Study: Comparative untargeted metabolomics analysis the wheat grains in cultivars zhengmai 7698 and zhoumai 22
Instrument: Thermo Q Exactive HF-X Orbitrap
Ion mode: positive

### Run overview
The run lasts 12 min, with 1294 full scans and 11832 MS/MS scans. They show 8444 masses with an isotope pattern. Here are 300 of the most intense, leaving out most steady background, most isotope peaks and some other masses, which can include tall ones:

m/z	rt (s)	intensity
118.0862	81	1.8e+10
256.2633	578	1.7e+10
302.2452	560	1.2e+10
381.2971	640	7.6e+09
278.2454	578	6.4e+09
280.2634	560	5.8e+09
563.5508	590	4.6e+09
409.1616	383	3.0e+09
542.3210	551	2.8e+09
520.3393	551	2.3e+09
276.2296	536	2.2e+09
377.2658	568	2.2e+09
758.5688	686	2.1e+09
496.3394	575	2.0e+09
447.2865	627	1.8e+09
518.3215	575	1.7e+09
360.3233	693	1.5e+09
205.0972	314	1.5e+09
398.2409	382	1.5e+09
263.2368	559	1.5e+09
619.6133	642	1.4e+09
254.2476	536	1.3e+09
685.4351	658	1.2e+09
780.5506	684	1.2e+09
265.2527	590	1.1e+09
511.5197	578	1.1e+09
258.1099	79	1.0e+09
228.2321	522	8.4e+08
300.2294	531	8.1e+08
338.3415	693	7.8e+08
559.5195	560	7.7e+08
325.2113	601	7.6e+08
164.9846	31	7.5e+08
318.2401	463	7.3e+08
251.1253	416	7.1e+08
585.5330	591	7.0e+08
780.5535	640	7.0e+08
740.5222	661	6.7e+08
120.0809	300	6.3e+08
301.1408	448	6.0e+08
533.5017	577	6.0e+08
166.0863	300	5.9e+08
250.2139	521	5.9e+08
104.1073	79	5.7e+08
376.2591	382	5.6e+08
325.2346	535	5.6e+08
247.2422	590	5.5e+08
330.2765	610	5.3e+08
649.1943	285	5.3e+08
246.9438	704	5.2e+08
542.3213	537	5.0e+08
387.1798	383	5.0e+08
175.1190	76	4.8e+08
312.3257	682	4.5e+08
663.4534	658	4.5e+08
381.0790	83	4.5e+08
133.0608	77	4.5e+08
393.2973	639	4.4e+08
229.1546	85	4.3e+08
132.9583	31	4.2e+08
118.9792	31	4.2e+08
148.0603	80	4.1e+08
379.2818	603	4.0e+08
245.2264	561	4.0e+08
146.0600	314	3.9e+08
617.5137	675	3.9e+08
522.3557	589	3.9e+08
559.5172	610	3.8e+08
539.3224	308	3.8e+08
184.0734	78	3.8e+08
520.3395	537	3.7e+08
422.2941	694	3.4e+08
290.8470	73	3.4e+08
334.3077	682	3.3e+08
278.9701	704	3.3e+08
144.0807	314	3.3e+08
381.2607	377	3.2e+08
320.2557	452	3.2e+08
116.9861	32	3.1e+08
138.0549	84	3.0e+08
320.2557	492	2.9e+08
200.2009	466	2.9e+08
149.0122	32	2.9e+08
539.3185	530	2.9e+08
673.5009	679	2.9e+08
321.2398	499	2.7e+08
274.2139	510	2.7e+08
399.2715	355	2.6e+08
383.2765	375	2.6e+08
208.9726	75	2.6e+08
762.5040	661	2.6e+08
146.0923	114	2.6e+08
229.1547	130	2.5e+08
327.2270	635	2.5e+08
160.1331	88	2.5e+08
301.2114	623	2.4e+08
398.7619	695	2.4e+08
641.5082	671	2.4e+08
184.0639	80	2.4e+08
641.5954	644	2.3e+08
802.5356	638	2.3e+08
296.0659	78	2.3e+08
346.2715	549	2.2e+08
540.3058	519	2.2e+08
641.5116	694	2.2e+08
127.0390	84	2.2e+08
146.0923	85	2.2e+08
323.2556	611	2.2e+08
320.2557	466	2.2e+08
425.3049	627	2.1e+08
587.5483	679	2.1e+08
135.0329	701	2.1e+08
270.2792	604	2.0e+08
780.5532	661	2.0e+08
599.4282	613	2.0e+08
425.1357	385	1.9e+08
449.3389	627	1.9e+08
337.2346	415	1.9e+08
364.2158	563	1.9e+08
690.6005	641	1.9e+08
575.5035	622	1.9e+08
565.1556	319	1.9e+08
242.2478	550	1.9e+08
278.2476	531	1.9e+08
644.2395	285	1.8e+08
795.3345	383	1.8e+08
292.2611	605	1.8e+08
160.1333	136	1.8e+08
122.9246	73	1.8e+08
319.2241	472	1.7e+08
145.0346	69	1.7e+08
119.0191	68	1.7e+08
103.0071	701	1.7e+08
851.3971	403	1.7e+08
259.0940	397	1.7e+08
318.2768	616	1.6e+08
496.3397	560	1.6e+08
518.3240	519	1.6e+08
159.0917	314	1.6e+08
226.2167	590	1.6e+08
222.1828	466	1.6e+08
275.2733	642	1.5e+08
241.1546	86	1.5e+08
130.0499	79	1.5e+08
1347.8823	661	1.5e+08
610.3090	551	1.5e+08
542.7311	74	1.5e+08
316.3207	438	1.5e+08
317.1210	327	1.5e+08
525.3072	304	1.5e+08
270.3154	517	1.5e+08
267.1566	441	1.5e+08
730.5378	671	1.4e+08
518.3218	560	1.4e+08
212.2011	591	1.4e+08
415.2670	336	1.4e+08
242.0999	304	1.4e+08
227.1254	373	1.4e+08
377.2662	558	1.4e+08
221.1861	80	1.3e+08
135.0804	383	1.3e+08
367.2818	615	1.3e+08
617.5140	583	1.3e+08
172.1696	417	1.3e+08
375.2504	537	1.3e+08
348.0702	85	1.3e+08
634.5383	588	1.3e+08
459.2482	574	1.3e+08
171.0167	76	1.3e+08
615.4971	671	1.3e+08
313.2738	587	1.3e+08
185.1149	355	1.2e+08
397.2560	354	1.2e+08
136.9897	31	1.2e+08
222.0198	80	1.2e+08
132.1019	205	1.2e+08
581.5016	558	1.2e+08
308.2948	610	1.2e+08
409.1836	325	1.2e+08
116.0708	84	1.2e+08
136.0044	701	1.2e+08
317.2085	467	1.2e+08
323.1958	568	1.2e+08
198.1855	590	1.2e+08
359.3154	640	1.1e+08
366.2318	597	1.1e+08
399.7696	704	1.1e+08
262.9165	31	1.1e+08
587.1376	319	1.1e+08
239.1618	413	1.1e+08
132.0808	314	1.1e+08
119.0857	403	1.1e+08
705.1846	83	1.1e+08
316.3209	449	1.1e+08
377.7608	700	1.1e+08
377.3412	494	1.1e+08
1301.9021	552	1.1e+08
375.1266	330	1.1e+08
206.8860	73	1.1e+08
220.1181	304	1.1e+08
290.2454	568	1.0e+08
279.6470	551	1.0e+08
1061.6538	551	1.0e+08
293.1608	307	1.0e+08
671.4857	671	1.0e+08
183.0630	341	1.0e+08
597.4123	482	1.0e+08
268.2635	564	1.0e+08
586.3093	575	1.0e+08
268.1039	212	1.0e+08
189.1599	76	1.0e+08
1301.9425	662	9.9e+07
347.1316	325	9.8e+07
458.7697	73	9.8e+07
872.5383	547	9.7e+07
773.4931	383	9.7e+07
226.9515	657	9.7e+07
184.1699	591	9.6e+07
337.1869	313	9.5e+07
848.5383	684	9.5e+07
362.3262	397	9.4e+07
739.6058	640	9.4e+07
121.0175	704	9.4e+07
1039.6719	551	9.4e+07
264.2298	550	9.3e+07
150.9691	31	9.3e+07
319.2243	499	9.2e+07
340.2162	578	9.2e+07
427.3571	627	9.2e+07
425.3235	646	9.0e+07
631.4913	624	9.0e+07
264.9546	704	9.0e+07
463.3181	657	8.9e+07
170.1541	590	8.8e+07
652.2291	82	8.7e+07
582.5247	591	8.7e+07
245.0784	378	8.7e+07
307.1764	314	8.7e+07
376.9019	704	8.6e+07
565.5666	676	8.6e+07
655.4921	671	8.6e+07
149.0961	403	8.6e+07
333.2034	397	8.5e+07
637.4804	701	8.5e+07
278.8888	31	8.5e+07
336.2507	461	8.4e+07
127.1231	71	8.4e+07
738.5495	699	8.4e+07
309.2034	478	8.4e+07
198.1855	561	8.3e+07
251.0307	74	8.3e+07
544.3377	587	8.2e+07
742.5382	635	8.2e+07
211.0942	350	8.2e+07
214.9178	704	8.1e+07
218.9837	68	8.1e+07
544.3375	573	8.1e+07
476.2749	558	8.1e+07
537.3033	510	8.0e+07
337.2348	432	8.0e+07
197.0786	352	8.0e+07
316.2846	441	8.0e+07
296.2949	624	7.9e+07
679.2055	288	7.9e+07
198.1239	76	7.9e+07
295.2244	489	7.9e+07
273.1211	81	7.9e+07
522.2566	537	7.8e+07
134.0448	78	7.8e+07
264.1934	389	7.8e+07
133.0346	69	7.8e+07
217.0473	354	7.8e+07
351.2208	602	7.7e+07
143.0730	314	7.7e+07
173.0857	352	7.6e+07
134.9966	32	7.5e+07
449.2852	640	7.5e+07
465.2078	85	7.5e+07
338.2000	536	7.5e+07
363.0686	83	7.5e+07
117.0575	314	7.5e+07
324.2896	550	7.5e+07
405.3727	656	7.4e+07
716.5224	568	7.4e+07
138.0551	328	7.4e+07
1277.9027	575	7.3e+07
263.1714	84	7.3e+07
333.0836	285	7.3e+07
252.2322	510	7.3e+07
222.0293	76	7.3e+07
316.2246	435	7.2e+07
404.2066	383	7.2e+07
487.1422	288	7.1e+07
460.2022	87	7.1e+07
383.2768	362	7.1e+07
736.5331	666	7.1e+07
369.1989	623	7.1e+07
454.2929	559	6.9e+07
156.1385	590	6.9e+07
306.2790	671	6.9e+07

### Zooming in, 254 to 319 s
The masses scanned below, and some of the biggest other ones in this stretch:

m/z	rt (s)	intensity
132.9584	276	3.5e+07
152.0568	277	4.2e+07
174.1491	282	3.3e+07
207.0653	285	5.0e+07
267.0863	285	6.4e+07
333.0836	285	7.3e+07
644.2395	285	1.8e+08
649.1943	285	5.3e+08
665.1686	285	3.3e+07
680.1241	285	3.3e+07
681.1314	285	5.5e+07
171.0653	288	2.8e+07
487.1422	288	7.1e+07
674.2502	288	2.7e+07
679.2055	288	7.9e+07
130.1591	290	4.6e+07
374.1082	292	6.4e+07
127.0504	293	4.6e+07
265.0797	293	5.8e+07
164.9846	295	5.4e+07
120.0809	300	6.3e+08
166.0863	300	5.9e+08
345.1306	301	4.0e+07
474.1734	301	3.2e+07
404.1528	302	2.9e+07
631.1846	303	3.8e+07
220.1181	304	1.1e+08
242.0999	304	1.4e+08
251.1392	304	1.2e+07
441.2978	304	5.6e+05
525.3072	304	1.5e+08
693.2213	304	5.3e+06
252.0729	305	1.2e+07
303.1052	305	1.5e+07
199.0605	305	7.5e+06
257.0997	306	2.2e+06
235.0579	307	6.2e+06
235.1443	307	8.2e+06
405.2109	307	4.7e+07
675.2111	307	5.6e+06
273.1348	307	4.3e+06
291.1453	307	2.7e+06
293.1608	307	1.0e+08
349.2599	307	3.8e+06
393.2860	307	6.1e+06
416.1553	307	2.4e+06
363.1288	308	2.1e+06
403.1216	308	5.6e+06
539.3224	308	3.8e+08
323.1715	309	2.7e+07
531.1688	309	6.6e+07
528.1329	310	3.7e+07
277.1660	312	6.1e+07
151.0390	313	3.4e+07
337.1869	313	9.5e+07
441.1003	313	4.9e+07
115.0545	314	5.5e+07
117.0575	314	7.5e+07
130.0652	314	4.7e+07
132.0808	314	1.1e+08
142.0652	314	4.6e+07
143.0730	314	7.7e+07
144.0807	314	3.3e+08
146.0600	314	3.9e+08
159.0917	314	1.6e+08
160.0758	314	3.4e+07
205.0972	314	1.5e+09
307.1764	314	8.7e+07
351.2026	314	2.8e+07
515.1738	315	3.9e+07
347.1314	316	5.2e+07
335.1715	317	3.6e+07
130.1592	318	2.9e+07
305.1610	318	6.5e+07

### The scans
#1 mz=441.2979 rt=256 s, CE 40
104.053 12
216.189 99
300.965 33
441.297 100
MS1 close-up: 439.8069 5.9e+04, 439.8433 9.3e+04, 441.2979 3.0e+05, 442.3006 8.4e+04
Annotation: Best ion formula, uncertain: C26H42NaO4+. Estimated probability 0.51.
Assigned peaks: 216.189: C16H24+•; 441.297: C26H42NaO4+ (precursor)

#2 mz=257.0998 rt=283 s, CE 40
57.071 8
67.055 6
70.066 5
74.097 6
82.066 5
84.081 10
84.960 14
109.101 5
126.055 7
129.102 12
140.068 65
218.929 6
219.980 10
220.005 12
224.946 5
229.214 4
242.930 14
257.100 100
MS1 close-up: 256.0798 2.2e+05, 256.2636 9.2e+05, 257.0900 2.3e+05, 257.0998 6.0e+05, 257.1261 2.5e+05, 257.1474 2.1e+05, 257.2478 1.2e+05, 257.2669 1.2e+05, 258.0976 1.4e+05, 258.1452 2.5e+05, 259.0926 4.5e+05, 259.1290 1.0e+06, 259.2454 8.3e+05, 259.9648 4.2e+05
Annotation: Small ions: 126.055 C6H8NO2+, 84.081 C5H10N+, 82.066 C5H8N+, 74.097 C4H12N+, 70.066 C4H8N+, 67.055 C5H7+, 57.071 C4H9+. The spectrum may be mixed.

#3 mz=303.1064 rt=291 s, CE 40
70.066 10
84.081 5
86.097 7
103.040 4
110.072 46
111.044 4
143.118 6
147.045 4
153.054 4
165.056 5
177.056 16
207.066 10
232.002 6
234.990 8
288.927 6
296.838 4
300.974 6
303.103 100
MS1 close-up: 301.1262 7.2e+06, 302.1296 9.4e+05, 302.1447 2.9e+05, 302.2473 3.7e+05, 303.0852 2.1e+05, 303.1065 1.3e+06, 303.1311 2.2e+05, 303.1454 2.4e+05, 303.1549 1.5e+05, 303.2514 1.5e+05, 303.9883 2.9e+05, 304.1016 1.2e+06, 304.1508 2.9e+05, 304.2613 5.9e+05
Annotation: Small ions: 111.044 C6H7O2+, 110.072 C5H8N3+, 103.040 C4H7O3+, 86.097 C5H12N+, 84.081 C5H10N+, 70.066 C4H8N+. Possible markers: 110.072 (histidine immonium), 86.097 (leucine or isoleucine immonium), 70.066 (proline immonium).

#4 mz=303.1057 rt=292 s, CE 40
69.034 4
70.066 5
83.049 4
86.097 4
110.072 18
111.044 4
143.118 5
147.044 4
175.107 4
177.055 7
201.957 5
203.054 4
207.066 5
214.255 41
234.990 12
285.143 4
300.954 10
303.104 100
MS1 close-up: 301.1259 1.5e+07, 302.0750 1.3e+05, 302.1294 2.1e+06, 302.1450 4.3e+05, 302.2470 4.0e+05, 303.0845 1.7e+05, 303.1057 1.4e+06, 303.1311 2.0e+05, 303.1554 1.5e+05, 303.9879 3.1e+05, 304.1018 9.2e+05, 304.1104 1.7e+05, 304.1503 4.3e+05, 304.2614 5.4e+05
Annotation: Small ions: 111.044 C6H7O2+, 110.072 C5H8N3+, 86.097 C5H12N+, 83.049 C5H7O+, 70.066 C4H8N+, 69.034 C4H5O+. Possible markers: 110.072 (histidine immonium).

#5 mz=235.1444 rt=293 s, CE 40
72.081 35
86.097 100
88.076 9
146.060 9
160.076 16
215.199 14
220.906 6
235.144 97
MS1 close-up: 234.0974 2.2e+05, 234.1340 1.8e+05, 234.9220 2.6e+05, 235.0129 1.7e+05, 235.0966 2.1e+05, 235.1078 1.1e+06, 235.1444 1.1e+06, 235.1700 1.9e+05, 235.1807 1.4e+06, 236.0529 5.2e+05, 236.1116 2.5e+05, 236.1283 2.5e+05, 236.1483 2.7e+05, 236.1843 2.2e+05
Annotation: [M+H]+ of C13H18N2O2; a weak lead is CC(O)CNCCc1c[nH]c2ccc(O)cc12 or something close to it. Estimated probability 0.57. The spectrum may be mixed.
Assigned peaks: 72.081: C4H10N+; 86.097: C5H12N+; 88.076: C4H10NO+; 146.060: C9H8NO+; 160.076: C10H10NO+; 235.144: C13H19N2O2+ (precursor)
Candidates for C13H18N2O2 [M+H]+, with the chance of each: CC(O)CNCCc1c[nH]c2ccc(O)cc12: 13%; CC(CO)NCCc1c[nH]c2ccc(O)cc12: 13%; not listed: 74%

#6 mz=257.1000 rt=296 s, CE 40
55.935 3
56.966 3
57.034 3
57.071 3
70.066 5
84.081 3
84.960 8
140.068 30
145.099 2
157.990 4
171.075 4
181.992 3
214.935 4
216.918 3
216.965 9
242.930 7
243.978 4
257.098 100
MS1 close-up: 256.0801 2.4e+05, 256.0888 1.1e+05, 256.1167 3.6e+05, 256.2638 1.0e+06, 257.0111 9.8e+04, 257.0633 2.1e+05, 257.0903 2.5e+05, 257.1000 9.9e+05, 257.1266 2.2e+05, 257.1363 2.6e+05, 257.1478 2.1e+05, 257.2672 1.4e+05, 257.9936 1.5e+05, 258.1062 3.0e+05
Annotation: Small ions: 84.081 C5H10N+, 70.066 C4H8N+, 57.034 C3H5O+. Possible markers: 70.066 (proline immonium). The spectrum may be mixed.

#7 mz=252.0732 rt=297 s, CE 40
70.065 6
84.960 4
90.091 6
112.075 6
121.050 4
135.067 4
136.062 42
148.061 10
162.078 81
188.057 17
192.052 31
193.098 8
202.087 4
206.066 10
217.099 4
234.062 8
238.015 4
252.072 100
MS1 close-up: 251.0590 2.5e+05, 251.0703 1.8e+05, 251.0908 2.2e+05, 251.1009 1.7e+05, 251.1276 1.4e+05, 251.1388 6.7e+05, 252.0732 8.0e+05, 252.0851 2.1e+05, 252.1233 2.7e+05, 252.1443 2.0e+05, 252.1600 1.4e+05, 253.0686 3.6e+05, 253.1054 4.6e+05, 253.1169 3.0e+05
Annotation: Tentatively 2-(9H-purin-6-ylamino)butanedioic acid, O=C(O)CC(Nc1ncnc2[nH]cnc12)C(=O)O (C9H9N5O4, [M+H]+). Estimated probability 0.68. The spectrum may be mixed.
Assigned peaks: 112.075: C6H10NO+; 135.067: C6H7N4+; 136.062: C5H6N5+; 162.078: C7H8N5+; 188.057: C8H6N5O+; 192.052: C7H6N5O2+; 234.062: C9H8N5O3+; 252.072: C9H10N5O4+ (precursor)
Candidates for C9H9N5O4 [M+H]+, with the chance of each: 2-(9H-purin-6-ylamino)butanedioic acid, O=C(O)CC(Nc1ncnc2[nH]cnc12)C(=O)O: 68%; not listed: 32%

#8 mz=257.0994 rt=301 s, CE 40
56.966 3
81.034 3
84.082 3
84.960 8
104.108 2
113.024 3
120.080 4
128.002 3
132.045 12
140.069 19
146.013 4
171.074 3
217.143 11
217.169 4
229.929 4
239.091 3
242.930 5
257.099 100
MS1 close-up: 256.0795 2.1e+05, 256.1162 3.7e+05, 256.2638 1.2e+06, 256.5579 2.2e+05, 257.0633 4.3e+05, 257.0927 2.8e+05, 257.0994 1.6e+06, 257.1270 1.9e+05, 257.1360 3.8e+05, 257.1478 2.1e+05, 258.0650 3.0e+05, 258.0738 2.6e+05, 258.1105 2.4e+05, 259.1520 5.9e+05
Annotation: Small ions: 81.034 C5H5O+. The spectrum may be mixed.

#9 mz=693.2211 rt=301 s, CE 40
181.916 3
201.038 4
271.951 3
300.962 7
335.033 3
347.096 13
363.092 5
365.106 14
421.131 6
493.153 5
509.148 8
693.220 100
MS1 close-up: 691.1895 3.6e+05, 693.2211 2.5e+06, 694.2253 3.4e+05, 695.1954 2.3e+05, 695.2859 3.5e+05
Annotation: C27H42NaO19+; most likely C27H42O19 as [M+Na]+. No structure assigned. Estimated probability 0.93.
Assigned peaks: 201.038: C6H10NaO6+; 347.096: C12H20NaO10+; 363.092: C12H20NaO11+; 365.106: C12H22NaO11+; 493.153: C18H30NaO14+; 509.148: C18H30NaO15+; 693.220: C27H42NaO19+ (precursor)

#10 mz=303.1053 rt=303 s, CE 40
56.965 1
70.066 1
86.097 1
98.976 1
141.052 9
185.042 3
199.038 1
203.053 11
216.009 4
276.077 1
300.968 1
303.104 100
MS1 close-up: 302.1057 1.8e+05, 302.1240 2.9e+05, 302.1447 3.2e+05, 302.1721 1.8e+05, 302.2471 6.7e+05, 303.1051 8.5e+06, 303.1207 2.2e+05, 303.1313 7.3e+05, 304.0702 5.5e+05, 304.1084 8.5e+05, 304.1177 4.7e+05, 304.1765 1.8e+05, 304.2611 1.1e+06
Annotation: Neutral losses: C6H10O5 to 141.052. Small ions: 86.097 C5H12N+, 70.066 C4H8N+.

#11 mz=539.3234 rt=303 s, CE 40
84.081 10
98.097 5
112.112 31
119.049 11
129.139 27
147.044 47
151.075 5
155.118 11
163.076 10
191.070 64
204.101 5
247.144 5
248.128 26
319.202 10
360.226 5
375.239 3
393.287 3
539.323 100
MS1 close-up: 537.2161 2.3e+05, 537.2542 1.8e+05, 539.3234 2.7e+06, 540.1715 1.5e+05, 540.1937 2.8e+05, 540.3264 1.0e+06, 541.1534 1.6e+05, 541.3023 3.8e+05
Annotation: C30H43N4O5+; most likely C30H42N4O5 as [M+H]+. No structure assigned. Estimated probability 0.94.
Assigned peaks: 84.081: C5H10N+; 98.097: C6H12N+; 112.112: C7H14N+; 119.049: C8H7O+; 129.139: C7H17N2+; 147.044: C9H7O2+; 151.075: C9H11O2+; 155.118: C8H15N2O+; 163.076: C10H11O2+; 191.070: C11H11O3+; 247.144: C14H19N2O2+; 248.128: C14H18NO3+; 319.202: C18H27N2O3+; 375.239: C20H31N4O3+; 393.287: C21H37N4O3+; 539.323: C30H43N4O5+ (precursor)
Candidates for C30H42N4O5 [M+H]+, with the chance of each: COc1ccc(C=CC(=O)N2CCCCNCCCNC(c3ccc(O)cc3)CC(=O)NCCC2)cc1OC (in silico): 13%; not listed: 87%

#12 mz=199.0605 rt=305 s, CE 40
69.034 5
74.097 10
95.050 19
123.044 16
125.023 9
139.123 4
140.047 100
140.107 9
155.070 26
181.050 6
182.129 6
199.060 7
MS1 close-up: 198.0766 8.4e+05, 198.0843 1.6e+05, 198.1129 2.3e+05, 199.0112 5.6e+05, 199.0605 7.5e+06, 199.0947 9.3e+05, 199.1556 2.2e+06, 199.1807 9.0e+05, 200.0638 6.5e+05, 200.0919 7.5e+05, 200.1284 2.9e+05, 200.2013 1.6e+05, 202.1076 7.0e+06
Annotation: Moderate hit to Syringic acid, COc1cc(C(=O)O)cc(OC)c1O; C9H10O5 as [M+H]+. The formula is firmer than the structure.
Assigned peaks: 95.050: C6H7O+; 123.044: C7H7O2+; 125.023: C6H5O3+; 140.047: C7H8O3+•; 155.070: C8H11O3+; 181.050: C9H9O4+; 199.060: C9H11O5+ (precursor)

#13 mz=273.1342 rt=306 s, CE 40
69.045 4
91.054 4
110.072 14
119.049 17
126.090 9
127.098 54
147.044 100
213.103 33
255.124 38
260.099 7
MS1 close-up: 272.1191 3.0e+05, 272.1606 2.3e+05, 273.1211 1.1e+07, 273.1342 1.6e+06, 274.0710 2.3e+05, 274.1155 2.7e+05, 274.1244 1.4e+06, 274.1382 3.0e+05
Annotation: C14H17N4O2+; most likely C14H16N4O2 as [M+H]+. No structure assigned. Estimated probability 0.97.
Assigned peaks: 69.045: C3H5N2+; 91.054: C7H7+; 110.072: C5H8N3+; 119.049: C8H7O+; 127.098: C5H11N4+; 147.044: C9H7O2+; 213.103: C13H13N2O+; 255.124: C14H15N4O+

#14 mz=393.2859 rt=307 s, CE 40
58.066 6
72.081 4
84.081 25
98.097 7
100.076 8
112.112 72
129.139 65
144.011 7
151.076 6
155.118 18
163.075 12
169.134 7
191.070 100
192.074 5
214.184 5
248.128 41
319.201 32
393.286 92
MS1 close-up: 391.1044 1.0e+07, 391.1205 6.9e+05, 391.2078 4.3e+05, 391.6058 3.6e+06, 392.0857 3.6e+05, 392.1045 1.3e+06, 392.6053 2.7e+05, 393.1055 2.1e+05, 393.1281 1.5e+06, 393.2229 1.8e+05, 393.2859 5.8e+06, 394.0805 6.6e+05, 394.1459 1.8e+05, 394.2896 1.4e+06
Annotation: C21H37N4O3+; most likely C21H36N4O3 as [M+H]+. No structure assigned. Estimated probability 0.93.
Assigned peaks: 58.066: C3H8N+; 72.081: C4H10N+; 84.081: C5H10N+; 98.097: C6H12N+; 100.076: C5H10NO+; 112.112: C7H14N+; 129.139: C7H17N2+; 151.076: C9H11O2+; 155.118: C8H15N2O+; 163.075: C10H11O2+; 169.134: C9H17N2O+; 191.070: C11H11O3+; 248.128: C14H18NO3+; 319.201: C18H27N2O3+; 393.286: C21H37N4O3+ (precursor)
Candidates for C21H36N4O3 [M+H]+, with the chance of each: COc1ccc(C=CC(=O)NCCCNCCCCNCCCN)cc1OC (in silico): 15%; not listed: 85%

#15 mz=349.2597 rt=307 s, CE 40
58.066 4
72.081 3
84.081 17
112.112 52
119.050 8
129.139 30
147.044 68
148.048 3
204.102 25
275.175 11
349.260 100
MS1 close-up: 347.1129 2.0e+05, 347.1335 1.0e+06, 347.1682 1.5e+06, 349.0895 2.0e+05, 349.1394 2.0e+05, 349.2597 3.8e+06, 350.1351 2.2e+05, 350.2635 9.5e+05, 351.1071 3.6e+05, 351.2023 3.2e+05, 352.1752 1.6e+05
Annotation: C19H33N4O2+; most likely C19H32N4O2 as [M+H]+. No structure assigned. Estimated probability 0.98.
Assigned peaks: 58.066: C3H8N+; 72.081: C4H10N+; 84.081: C5H10N+; 112.112: C7H14N+; 119.050: C8H7O+; 129.139: C7H17N2+; 147.044: C9H7O2+; 204.102: C12H14NO2+; 275.175: C16H23N2O2+; 349.260: C19H33N4O2+ (precursor)
Candidates for C19H32N4O2 [M+H]+, with the chance of each: NCCCNCCCCNCCCNC(=O)C=Cc1ccc(O)cc1 (in silico): 19%; NCCCNCCCCNCCCNC(=O)C=Cc1cccc(O)c1: 13%; not listed: 68%

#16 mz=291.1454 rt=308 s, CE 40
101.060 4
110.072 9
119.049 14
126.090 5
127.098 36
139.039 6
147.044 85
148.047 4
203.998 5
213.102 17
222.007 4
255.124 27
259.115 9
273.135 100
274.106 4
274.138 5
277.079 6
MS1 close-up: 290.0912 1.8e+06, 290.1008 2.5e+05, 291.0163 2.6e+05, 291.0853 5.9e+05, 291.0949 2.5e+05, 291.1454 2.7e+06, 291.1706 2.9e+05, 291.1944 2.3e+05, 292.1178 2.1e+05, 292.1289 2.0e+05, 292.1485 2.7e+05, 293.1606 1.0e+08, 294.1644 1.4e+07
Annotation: Best ion formula, uncertain: C14H19N4O3+. Estimated probability 0.74.
Assigned peaks: 101.060: C5H9O2+; 110.072: C5H8N3+; 119.049: C8H7O+; 127.098: C5H11N4+; 139.039: C7H7O3+; 147.044: C9H7O2+; 213.102: C13H13N2O+; 255.124: C14H15N4O+; 273.135: C14H17N4O2+

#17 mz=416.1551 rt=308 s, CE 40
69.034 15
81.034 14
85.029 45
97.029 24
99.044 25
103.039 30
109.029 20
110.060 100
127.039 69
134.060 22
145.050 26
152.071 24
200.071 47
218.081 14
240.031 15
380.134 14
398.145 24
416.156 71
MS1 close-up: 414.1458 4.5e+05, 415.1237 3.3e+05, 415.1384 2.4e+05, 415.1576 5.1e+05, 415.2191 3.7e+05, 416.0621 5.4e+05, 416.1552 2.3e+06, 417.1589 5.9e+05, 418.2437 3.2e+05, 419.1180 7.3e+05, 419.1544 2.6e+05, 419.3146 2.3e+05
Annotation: C18H26NO10+; most likely C18H25NO10 as [M+H]+. No structure assigned. Estimated probability 0.98.
Assigned peaks: 69.034: C4H5O+; 81.034: C5H5O+; 85.029: C4H5O2+; 97.029: C5H5O2+; 99.044: C5H7O2+; 103.039: C4H7O3+; 109.029: C6H5O2+; 110.060: C6H8NO+; 127.039: C6H7O3+; 134.060: C8H8NO+; 145.050: C6H9O4+; 152.071: C8H10NO2+; 200.071: C12H10NO2+; 218.081: C12H12NO3+; 380.134: C18H22NO8+; 398.145: C18H24NO9+; 416.156: C18H26NO10+ (precursor)
Candidates for C18H25NO10 [M+H]+, with the chance of each: CC(O)(CC(=O)O)CC(=O)OCC1OC(Oc2ccc(N)cc2)C(O)C(O)C1O (in silico): 10%; not listed: 90%

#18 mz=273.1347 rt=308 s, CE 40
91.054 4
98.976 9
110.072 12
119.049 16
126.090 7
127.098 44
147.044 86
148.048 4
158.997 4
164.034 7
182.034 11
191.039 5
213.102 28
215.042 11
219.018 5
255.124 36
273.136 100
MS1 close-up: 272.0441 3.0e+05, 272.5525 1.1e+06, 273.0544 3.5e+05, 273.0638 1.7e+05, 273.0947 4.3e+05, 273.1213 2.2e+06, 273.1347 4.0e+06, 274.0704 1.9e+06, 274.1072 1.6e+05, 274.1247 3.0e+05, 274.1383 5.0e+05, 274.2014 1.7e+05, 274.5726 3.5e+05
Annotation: C14H17N4O2+; most likely C14H16N4O2 as [M+H]+. No structure assigned. Estimated probability 0.94.
Assigned peaks: 91.054: C7H7+; 110.072: C5H8N3+; 119.049: C8H7O+; 127.098: C5H11N4+; 147.044: C9H7O2+; 213.102: C13H13N2O+; 255.124: C14H15N4O+; 273.136: C14H17N4O2+ (precursor)

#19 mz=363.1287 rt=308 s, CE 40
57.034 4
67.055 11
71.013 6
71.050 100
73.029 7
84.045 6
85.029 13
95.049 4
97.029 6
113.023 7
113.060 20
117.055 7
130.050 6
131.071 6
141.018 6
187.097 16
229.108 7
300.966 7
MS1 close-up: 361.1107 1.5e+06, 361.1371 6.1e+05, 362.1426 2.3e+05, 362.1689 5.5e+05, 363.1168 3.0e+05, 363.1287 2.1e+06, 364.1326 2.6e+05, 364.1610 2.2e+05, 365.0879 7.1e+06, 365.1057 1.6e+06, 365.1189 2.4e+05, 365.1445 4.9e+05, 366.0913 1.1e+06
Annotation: Best ion formula, uncertain: C15H23O10+. Estimated probability 0.65.
Assigned peaks: 57.034: C3H5O+; 67.055: C5H7+; 71.013: C3H3O2+; 71.050: C4H7O+; 73.029: C3H5O2+; 85.029: C4H5O2+; 95.049: C6H7O+; 97.029: C5H5O2+; 113.023: C5H5O3+; 113.060: C6H9O2+; 117.055: C5H9O3+; 131.071: C6H11O3+; 141.018: C6H5O4+; 187.097: C9H15O4+; 229.108: C11H17O5+

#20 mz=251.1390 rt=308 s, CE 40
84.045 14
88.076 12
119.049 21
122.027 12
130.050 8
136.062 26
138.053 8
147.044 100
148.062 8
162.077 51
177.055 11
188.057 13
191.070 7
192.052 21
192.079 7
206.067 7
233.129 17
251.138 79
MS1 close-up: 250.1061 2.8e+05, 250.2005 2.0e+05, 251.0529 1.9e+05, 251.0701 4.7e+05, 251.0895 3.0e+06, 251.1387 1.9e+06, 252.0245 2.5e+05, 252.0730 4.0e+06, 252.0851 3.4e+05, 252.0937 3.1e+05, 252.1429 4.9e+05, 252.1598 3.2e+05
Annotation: Small ions: 130.050 C5H8NO3+, 88.076 C4H10NO+, 84.045 C4H6NO+. The spectrum may be mixed.

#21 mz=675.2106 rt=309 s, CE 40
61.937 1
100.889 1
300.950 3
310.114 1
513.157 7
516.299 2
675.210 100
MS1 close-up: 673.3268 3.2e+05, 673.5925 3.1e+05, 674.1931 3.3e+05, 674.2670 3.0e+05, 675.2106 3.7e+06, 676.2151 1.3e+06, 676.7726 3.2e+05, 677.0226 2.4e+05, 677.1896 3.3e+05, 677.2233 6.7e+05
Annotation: Best ion formula, uncertain: C27H40NaO18+.

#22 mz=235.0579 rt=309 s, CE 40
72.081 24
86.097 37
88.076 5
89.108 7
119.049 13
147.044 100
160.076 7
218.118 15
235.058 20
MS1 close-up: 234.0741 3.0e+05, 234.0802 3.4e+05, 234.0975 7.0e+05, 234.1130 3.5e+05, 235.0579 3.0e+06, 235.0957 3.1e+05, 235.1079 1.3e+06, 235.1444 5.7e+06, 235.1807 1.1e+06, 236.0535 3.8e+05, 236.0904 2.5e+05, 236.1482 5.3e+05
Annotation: Small ions: 86.097 C5H12N+, 72.081 C4H10N+. Possible markers: 86.097 (leucine or isoleucine immonium). The spectrum may be mixed.

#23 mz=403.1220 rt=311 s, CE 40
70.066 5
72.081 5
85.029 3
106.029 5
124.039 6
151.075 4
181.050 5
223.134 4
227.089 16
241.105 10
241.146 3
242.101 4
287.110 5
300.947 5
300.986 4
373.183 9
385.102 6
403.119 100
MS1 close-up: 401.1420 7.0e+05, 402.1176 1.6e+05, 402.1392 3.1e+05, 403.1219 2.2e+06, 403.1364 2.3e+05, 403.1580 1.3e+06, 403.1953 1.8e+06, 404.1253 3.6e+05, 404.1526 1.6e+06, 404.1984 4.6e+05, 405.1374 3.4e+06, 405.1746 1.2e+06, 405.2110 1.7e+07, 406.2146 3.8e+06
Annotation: Neutral losses: C6H8O6 to 227.089. Small ions: 85.029 C4H5O2+, 72.081 C4H10N+, 70.066 C4H8N+. Possible markers: 70.066 (proline immonium). The spectrum may be mixed.

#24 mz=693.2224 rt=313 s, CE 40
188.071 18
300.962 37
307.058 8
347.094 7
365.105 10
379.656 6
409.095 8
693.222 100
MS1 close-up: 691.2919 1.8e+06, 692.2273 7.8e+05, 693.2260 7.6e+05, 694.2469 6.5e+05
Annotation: Best ion formula, uncertain: C27H42NaO19+. This scan alone may not settle the call.

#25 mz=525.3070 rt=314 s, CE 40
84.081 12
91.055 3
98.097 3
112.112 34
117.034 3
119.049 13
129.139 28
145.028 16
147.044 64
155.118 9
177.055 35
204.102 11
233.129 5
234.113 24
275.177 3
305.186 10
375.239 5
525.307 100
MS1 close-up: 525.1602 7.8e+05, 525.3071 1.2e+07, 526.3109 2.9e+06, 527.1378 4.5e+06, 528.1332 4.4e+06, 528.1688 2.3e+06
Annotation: [M+H]+ of C29H40N4O5; a weak lead is COc1cc(C=CC(=O)N(CCCNCCCCNCCCN)C(=O)C=Cc2ccc(O)cc2)ccc1O or something close to it. Estimated probability 0.52.
Assigned peaks: 84.081: C5H10N+; 91.055: C7H7+; 98.097: C6H12N+; 112.112: C7H14N+; 117.034: C8H5O+; 119.049: C8H7O+; 129.139: C7H17N2+; 145.028: C9H5O2+; 147.044: C9H7O2+; 155.118: C8H15N2O+; 177.055: C10H9O3+; 204.102: C12H14NO2+; 233.129: C13H17N2O2+; 234.113: C13H16NO3+; 275.177: C16H23N2O2+; 305.186: C17H25N2O3+; 375.239: C20H31N4O3+; 525.307: C29H41N4O5+ (precursor)
Candidates for C29H40N4O5 [M+H]+, with the chance of each: COc1cc(C=CC(=O)N(CCCNCCCCNCCCN)C(=O)C=Cc2ccc(O)cc2)ccc1O: 35%; not listed: 65%

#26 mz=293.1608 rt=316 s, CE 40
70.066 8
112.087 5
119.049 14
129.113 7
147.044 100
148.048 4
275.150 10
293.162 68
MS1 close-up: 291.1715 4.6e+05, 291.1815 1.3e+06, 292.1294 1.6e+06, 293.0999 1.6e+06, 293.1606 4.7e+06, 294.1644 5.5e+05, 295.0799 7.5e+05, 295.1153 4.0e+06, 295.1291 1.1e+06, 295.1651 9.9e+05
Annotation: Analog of Coumaroyl agmatine (NC(N)=NCCCCNC(=O)C=Cc1ccc(O)cc1); mass difference +15.9949, +O. Ion C14H21N4O3+, neutral C14H20N4O3. The link is tentative.
Assigned peaks: 119.049: C8H7O+; 147.044: C9H7O2+; 293.162: C14H21N4O3+ (precursor)

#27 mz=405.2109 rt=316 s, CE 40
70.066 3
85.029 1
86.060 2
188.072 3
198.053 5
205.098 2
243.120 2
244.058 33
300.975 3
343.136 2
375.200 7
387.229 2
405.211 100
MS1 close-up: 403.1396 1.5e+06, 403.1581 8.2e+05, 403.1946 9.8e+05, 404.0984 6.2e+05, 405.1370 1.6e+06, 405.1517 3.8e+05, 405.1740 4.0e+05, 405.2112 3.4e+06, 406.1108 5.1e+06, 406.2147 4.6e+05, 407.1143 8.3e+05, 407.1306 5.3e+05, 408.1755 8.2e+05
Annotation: Small ions: 86.060 C4H8NO+, 70.066 C4H8N+.

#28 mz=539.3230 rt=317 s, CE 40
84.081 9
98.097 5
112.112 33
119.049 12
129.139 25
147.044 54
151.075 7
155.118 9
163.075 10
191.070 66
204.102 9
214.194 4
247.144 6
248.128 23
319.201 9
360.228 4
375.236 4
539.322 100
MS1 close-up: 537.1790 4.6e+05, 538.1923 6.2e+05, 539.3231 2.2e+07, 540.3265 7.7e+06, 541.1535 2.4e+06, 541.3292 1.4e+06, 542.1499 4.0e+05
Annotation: C30H43N4O5+; most likely C30H42N4O5 as [M+H]+. No structure assigned. Estimated probability 0.95.
Assigned peaks: 84.081: C5H10N+; 98.097: C6H12N+; 112.112: C7H14N+; 119.049: C8H7O+; 129.139: C7H17N2+; 147.044: C9H7O2+; 151.075: C9H11O2+; 155.118: C8H15N2O+; 163.075: C10H11O2+; 191.070: C11H11O3+; 204.102: C12H14NO2+; 319.201: C18H27N2O3+; 360.228: C20H30N3O3+; 539.322: C30H43N4O5+ (precursor)
Candidates for C30H42N4O5 [M+H]+, with the chance of each: COc1ccc(C=CC(=O)N2CCCCNCCCNC(c3ccc(O)cc3)CC(=O)NCCC2)cc1OC (in silico): 13%; not listed: 87%

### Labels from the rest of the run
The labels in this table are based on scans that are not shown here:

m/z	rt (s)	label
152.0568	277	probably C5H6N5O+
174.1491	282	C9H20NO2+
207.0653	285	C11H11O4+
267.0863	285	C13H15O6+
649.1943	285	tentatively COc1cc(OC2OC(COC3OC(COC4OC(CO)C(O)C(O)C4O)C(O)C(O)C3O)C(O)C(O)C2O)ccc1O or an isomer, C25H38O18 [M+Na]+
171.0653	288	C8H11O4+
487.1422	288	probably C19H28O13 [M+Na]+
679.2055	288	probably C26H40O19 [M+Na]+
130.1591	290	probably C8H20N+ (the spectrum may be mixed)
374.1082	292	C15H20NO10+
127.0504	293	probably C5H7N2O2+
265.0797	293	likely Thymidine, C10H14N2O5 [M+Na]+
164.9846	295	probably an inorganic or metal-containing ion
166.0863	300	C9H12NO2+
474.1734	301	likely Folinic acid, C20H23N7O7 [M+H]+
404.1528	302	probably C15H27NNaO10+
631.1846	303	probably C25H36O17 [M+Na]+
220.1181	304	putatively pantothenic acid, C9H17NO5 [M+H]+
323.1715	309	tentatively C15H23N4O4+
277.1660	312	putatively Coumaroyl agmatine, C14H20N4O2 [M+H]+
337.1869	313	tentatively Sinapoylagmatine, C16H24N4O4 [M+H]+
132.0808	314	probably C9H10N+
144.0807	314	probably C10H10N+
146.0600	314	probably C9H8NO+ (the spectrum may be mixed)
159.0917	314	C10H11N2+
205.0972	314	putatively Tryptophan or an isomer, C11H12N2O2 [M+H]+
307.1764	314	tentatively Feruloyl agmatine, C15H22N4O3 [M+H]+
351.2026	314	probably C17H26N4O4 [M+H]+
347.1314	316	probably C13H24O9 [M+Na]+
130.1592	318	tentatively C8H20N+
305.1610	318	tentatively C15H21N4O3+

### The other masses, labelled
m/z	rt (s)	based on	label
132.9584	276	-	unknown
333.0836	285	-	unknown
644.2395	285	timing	probably [M+NH4]+ of the molecule that gives 649.1943 (C25H38O18)
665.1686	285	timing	probably [M+K]+ of the molecule that gives 649.1943 (C25H38O18)
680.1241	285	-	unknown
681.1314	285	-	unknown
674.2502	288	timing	probably [M+NH4]+ of the molecule that gives 679.2055 (C26H40O19)
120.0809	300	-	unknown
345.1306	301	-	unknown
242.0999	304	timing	probably [M+Na]+ of the molecule that gives 220.1181 (putatively pantothenic acid)
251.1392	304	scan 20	unknown
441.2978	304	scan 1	tentatively C26H42NaO4+
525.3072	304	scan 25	tentatively COc1cc(C=CC(=O)N(CCCNCCCCNCCCN)C(=O)C=Cc2ccc(O)cc2)ccc1O or an isomer, C29H40N4O5 [M+H]+
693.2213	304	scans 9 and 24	probably C27H42O19 [M+Na]+
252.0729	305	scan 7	tentatively 2-(9H-purin-6-ylamino)butanedioic acid, C9H9N5O4 [M+H]+ (the spectrum may be mixed)
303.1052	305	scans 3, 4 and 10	unknown
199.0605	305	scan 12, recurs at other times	tentatively Syringic acid or an isomer, C9H10O5 [M+H]+ (perhaps background, or a peak's tail)
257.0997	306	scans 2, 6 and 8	unknown
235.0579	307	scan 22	unknown
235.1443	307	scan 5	tentatively CC(O)CNCCc1c[nH]c2ccc(O)cc12 or an isomer, C13H18N2O2 [M+H]+ (the spectrum may be mixed)
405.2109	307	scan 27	unknown
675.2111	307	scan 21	tentatively C27H40NaO18+
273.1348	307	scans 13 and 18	probably C14H16N4O2 [M+H]+
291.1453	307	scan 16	tentatively C14H19N4O3+
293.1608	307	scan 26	C14H21N4O3+
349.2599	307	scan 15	probably C19H32N4O2 [M+H]+
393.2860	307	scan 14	probably C21H36N4O3 [M+H]+
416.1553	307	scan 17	probably C18H25NO10 [M+H]+
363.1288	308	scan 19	tentatively C15H23O10+
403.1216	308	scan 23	unknown
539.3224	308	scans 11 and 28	probably C30H42N4O5 [M+H]+
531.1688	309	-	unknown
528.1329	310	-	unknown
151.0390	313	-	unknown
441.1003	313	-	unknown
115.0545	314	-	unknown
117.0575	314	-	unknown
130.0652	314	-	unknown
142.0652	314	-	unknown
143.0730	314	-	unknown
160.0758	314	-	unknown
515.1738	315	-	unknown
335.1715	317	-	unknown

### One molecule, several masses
- At 285 s, 3 masses probably come from one molecule, tentatively COc1cc(OC2OC(COC3OC(COC4OC(CO)C(O)C(O)C4O)C(O)C(O)C3O)C(O)C(O)C2O)ccc1O or an isomer (C25H38O18): 649.1943 [M+Na]+, 644.2395 [M+NH4]+ and 665.1686 [M+K]+.
- At 288 s, 2 masses probably come from one molecule, C26H40O19: 679.2055 [M+Na]+ and 674.2502 [M+NH4]+.
- At 304 s, 2 masses probably come from one molecule, putatively pantothenic acid (C9H17NO5): 220.1181 [M+H]+ and 242.0999 [M+Na]+.